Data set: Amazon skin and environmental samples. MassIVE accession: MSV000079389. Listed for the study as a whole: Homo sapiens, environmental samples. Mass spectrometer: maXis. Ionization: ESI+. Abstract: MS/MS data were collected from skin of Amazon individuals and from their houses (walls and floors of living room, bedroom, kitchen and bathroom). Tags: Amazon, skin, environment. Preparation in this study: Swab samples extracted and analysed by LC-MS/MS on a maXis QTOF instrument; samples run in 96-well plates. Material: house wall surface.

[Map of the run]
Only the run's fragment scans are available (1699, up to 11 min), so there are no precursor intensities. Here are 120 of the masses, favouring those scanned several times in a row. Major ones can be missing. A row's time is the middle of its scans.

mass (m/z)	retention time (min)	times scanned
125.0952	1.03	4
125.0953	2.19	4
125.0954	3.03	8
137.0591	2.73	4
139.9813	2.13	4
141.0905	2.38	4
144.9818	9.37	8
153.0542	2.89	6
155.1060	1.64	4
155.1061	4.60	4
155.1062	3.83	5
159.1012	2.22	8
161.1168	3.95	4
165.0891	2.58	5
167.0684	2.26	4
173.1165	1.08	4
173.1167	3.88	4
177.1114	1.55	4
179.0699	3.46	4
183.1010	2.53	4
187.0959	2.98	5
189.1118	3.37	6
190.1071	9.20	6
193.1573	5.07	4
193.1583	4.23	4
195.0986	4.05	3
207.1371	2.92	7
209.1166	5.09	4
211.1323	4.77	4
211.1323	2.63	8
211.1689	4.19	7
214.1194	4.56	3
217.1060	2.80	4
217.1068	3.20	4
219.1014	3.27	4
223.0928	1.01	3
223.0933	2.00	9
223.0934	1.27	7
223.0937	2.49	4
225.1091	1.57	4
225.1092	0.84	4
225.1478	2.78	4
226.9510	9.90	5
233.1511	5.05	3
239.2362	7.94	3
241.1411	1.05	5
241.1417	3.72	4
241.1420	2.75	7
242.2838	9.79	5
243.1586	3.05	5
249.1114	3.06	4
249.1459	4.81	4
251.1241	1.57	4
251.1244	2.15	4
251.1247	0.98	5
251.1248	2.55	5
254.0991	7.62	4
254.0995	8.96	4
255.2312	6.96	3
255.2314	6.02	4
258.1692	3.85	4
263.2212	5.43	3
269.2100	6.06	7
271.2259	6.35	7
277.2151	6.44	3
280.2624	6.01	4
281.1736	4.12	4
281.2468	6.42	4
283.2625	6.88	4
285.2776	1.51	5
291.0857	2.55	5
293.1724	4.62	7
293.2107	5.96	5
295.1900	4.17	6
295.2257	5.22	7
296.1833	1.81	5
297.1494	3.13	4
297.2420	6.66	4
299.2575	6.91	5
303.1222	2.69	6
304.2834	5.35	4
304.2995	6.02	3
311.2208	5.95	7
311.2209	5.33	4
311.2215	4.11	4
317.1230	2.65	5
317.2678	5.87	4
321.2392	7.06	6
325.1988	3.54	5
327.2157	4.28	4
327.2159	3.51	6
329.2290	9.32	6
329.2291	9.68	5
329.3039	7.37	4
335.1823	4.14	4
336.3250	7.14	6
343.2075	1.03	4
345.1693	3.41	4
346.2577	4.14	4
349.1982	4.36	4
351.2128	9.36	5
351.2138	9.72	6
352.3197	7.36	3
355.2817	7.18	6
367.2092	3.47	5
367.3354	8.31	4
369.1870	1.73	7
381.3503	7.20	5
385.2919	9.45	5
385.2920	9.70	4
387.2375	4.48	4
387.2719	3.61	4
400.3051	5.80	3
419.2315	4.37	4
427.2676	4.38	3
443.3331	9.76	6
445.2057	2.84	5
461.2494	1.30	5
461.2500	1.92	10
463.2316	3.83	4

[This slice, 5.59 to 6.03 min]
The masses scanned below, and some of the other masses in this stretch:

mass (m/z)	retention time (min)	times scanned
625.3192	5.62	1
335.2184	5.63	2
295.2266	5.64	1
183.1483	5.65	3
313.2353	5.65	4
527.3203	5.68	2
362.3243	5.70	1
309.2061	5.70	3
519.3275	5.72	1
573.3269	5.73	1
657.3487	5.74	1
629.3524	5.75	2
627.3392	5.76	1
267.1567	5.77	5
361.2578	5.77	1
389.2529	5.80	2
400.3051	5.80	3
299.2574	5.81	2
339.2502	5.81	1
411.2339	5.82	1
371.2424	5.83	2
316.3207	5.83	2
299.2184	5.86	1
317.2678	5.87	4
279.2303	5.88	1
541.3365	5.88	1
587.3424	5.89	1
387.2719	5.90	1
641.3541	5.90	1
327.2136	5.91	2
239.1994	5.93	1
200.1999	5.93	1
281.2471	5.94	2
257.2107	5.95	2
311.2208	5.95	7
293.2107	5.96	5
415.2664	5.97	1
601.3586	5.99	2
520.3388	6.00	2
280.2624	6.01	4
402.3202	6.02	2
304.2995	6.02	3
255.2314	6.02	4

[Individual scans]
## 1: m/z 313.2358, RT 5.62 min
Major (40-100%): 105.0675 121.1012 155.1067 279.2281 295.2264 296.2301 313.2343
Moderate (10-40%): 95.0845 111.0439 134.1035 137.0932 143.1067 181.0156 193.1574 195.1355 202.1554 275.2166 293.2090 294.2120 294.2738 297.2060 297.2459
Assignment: By mass alone: 121.1012 C9H13+.

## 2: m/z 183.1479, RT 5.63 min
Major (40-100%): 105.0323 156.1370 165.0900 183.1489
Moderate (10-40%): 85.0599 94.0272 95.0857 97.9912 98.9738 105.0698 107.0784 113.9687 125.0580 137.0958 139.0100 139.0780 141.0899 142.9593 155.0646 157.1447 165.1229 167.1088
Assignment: Precursor loses HCN to 156.1370. By mass alone: 95.0857 C7H11+.

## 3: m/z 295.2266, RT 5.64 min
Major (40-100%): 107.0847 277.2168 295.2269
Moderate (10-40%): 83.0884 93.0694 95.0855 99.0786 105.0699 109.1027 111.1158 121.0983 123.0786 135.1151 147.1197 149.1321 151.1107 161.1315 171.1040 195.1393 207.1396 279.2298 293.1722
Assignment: Ion formula C18H31O3+; adduct and structure open.

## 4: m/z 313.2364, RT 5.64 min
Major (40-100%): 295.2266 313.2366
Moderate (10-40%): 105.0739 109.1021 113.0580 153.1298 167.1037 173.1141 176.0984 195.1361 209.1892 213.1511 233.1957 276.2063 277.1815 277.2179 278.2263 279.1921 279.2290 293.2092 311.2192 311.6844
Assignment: Best ion formula, uncertain: C18H33O4+. This scan alone may not settle the call.

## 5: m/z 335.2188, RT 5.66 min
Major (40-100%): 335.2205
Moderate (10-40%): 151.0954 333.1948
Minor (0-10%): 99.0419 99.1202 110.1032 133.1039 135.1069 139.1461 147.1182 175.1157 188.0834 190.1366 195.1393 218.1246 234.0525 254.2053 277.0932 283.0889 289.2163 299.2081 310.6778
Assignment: Best ion formula, uncertain: C18H32NaO4+. This scan alone may not settle the call.

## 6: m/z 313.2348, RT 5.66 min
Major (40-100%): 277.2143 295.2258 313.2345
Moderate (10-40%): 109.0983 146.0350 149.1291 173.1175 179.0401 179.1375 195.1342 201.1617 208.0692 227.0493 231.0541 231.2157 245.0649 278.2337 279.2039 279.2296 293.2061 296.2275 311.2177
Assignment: Precursor loses 2 H2O to 277.2143.

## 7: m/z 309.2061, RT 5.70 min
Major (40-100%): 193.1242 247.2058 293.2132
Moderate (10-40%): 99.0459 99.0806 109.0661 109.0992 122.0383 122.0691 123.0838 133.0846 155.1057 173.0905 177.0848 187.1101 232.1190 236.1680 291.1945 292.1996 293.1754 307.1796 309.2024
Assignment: Ion formula C18H29O4+; adduct and structure open. Much of the strong signal is not assigned to this ion.

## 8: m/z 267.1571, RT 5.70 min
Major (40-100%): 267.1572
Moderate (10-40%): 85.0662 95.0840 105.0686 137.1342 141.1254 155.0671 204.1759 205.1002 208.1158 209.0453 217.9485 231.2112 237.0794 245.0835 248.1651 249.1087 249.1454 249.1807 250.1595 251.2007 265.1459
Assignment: Best ion formula, uncertain: C13H24NaO4+.

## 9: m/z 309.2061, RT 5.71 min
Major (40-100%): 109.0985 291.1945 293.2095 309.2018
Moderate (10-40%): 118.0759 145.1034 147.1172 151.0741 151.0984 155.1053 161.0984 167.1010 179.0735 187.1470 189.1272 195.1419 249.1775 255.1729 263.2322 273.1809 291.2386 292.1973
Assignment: Precursor loses H2O to 291.1945, 3 H2O to 255.1729. By mass alone: 147.1172 C11H15+.

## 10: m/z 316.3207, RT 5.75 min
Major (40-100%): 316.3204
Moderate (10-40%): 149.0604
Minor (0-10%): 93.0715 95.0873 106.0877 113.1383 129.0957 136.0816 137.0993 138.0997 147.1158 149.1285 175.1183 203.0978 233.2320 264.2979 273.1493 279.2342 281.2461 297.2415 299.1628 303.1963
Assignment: Best ion formula, uncertain: C19H42NO2+. This scan alone may not settle the call.

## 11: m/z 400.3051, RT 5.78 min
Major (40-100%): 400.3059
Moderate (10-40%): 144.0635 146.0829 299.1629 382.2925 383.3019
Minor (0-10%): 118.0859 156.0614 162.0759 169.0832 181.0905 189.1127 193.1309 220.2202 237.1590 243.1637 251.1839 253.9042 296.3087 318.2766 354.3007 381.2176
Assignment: Best ion formula, uncertain: C22H42NO5+. This scan alone may not settle the call.

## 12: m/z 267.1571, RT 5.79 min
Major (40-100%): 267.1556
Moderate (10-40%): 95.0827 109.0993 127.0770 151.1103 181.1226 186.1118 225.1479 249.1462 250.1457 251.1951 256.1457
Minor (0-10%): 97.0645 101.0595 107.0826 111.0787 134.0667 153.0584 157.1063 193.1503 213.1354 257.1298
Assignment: Best ion formula, uncertain: C13H24NaO4+. The call may need more than this one scan.

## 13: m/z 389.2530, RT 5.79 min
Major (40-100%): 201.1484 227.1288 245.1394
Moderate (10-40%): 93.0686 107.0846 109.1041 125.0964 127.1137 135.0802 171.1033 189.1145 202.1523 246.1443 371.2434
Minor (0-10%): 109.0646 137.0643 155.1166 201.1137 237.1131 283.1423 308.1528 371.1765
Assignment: Best ion formula, uncertain: C20H37O7+. This scan alone may not settle the call.
Possible structures for C20H36O7 [M+H]+ (probability):
  Scleroketide B, CCCCCCCC(=O)OC1C(C)OC(C)(C(O)C(C)C(=O)O)C(O)C1C (0.21)
  CCCCOC(=O)C(C)CC(C)(CC)C(=O)OCC(O)COC(=O)CCC (0.07)
  CCCCC(O)C=CCOC1C(C)OC(=O)C(C)C(O)C(C)(O)C(O)C1C (0.03)
  something else (0.69)
Peaks:
  m/z 107.0846 C8H11+
  m/z 109.0646 C7H9O+
  m/z 125.0964 C8H13O+
  m/z 135.0802 C9H11O+
  m/z 201.1484 C11H21O3+ (loss of C9H16O4)
  m/z 227.1288 C12H19O4+ (loss of C8H18O3)
  m/z 245.1394 C12H21O5+ (loss of C8H16O2)
  m/z 371.2434 C20H35O6+ (loss of H2O)

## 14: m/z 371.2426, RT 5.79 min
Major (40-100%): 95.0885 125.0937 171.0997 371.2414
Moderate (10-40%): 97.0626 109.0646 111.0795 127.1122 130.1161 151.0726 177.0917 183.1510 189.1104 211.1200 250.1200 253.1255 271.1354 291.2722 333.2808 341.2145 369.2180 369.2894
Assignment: Best ion formula, uncertain: C20H35O6+. This scan alone may not settle the call. Much of the strong signal is not assigned to this ion.

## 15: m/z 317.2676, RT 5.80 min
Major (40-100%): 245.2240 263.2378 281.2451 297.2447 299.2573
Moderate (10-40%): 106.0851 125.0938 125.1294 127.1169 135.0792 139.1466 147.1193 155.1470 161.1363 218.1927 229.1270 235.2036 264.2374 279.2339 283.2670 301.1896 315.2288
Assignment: Ion formula C18H37O4+; adduct and structure open. This scan alone may not settle the call.

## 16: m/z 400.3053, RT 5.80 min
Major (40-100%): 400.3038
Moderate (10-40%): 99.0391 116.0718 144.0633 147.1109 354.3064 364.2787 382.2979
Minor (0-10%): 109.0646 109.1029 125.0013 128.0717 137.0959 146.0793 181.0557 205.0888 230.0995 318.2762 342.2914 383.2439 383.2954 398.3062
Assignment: Best ion formula, uncertain: C22H42NO5+.

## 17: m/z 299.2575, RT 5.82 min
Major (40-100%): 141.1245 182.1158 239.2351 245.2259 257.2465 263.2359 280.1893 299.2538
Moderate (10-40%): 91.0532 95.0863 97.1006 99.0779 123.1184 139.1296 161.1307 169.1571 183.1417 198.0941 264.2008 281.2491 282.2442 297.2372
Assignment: Best ion formula, uncertain: C18H35O3+.

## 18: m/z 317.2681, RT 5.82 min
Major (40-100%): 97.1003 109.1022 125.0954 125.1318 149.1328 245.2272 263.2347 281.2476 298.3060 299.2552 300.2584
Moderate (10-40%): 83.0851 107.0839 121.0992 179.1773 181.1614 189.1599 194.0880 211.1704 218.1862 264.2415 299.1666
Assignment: Ion formula C18H37O4+; adduct and structure open.

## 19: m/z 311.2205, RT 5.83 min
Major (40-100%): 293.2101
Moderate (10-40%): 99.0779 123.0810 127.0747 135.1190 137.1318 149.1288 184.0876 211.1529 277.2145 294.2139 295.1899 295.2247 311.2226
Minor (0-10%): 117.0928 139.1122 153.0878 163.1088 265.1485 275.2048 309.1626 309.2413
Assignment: Ion formula C18H31O4+; adduct and structure open. This scan alone may not settle the call.
Peaks:
  m/z 123.0810 C8H11O+ (loss of C10H20O3)
  m/z 127.0747 C7H11O2+ (loss of C11H20O2)
  m/z 137.1318 C10H17+ (loss of C8H14O4)
  m/z 139.1122 C9H15O+ (loss of C9H16O3)
  m/z 293.2101 C18H29O3+ (loss of H2O)
  m/z 295.1899 C17H27O4+ (loss of CH4)
  m/z 311.2226 precursor

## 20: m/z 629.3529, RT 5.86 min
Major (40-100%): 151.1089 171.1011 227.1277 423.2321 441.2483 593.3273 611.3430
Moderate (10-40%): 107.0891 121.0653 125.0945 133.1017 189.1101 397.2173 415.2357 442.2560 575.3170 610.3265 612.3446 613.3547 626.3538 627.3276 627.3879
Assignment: Precursor loses H2O to 611.3430. By mass alone: 133.1017 C10H13+, 121.0653 C8H9O+. Formula candidates: C31H50N4NaO8+ 0.14.

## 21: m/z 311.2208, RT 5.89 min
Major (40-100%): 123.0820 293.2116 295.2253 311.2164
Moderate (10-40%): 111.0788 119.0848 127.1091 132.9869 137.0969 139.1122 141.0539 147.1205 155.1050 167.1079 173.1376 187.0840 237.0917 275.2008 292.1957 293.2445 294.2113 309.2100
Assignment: By mass alone: 139.1122 C9H15O+, 137.0969 C9H13O+, 119.0848 C9H11+.

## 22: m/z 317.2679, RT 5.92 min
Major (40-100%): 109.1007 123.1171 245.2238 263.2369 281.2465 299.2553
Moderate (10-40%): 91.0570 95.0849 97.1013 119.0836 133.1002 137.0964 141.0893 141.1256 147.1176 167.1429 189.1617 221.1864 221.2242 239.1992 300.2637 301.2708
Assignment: Best ion formula, uncertain: C18H37O4+.

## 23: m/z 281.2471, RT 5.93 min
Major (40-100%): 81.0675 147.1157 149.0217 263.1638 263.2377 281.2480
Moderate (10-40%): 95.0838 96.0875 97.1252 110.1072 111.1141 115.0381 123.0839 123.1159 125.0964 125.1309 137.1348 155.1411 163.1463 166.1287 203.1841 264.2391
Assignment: Best ion formula, uncertain: C18H33O2+. Much of the strong signal is not assigned to this ion.

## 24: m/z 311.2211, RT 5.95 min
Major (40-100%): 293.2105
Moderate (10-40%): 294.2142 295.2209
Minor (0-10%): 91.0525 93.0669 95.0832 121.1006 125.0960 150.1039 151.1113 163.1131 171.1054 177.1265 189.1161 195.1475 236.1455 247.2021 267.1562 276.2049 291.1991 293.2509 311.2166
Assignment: C18H31O4+; most likely C18H30O4 as [M+H]+. No structure assigned.
Peaks:
  m/z 121.1006 C9H13+ (loss of C9H18O4)
  m/z 125.0960 C8H13O+ (loss of C10H18O3)
  m/z 151.1113 C10H15O+ (loss of C8H16O3)
  m/z 177.1265 C12H17O+ (loss of C6H14O3)
  m/z 293.2105 C18H29O3+ (loss of H2O)

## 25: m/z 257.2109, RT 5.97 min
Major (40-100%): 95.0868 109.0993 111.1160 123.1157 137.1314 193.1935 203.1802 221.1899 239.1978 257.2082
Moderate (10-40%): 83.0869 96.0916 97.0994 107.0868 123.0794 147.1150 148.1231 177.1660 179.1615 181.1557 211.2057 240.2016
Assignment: Ion formula C15H29O3+; adduct and structure open. This scan alone may not settle the call.

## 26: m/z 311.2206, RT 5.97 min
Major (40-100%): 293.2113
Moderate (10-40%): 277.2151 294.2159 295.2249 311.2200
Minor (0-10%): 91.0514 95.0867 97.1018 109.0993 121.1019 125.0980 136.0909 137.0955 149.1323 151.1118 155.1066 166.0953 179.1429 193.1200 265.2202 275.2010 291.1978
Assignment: Best ion formula, uncertain: C18H31O4+.
Peaks:
  m/z 97.1018 C7H13+
  m/z 121.1019 C9H13+ (loss of C9H18O4)
  m/z 137.0955 C9H13O+ (loss of C9H18O3)
  m/z 149.1323 C11H17+ (loss of C7H14O4)
  m/z 151.1118 C10H15O+ (loss of C8H16O3)
  m/z 155.1066 C9H15O2+ (loss of C9H16O2)
  m/z 179.1429 C12H19O+ (loss of C6H12O3)
  m/z 275.2010 C18H27O2+ (loss of 2 H2O)
  m/z 293.2113 C18H29O3+ (loss of H2O)
  m/z 311.2200 precursor

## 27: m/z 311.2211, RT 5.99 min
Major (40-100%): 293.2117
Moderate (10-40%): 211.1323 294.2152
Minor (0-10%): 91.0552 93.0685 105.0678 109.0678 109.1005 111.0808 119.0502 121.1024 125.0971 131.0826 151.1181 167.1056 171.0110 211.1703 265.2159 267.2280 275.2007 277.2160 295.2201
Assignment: Ion formula C18H31O4+; adduct and structure open.
Peaks:
  m/z 91.0552 C7H7+
  m/z 109.1005 C8H13+
  m/z 125.0971 C8H13O+ (loss of C10H18O3)
  m/z 167.1056 C10H15O2+ (loss of C8H16O2)
  m/z 211.1323 C12H19O3+ (loss of C6H12O)
  m/z 211.1703 C13H23O2+ (loss of C5H8O2)
  m/z 265.2159 C17H29O2+ (loss of CH2O2)
  m/z 275.2007 C18H27O2+ (loss of 2 H2O)
  m/z 293.2117 C18H29O3+ (loss of H2O)

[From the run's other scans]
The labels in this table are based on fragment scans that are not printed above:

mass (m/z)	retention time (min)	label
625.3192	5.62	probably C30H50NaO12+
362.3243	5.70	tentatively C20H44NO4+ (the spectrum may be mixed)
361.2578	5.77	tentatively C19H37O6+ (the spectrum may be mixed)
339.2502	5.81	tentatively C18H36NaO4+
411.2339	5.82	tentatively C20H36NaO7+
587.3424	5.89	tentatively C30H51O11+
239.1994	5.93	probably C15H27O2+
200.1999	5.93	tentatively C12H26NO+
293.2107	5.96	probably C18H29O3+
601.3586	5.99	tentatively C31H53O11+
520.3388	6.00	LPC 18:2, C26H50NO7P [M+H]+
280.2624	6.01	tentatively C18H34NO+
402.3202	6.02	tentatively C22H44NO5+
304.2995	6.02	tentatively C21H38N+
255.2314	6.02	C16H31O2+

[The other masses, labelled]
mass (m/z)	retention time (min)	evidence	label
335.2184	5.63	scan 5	tentatively C18H32NaO4+
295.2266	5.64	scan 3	probably C18H31O3+
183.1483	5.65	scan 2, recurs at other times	unlabelled (perhaps background, or a peak's tail)
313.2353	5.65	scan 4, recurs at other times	tentatively C18H33O4+ (perhaps background, or a peak's tail)
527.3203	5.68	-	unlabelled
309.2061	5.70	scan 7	probably C18H29O4+ (the spectrum may be mixed)
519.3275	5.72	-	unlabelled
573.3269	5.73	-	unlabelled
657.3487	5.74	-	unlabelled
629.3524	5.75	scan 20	unlabelled
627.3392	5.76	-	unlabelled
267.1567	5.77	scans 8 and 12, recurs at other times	tentatively C13H24NaO4+ (perhaps background, or a peak's tail)
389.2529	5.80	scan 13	tentatively C20H37O7+
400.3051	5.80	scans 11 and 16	tentatively C22H42NO5+
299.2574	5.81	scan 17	tentatively C18H35O3+
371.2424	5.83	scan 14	tentatively C20H35O6+ (the spectrum may be mixed)
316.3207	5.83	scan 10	tentatively C19H42NO2+
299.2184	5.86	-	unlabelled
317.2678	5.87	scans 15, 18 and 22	probably C18H37O4+
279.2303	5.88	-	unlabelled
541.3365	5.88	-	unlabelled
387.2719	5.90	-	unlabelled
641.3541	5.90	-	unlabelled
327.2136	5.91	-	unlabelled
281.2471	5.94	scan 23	tentatively C18H33O2+ (the spectrum may be mixed)
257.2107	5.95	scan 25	probably C15H29O3+
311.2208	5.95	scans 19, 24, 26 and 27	probably C18H30O4 [M+H]+
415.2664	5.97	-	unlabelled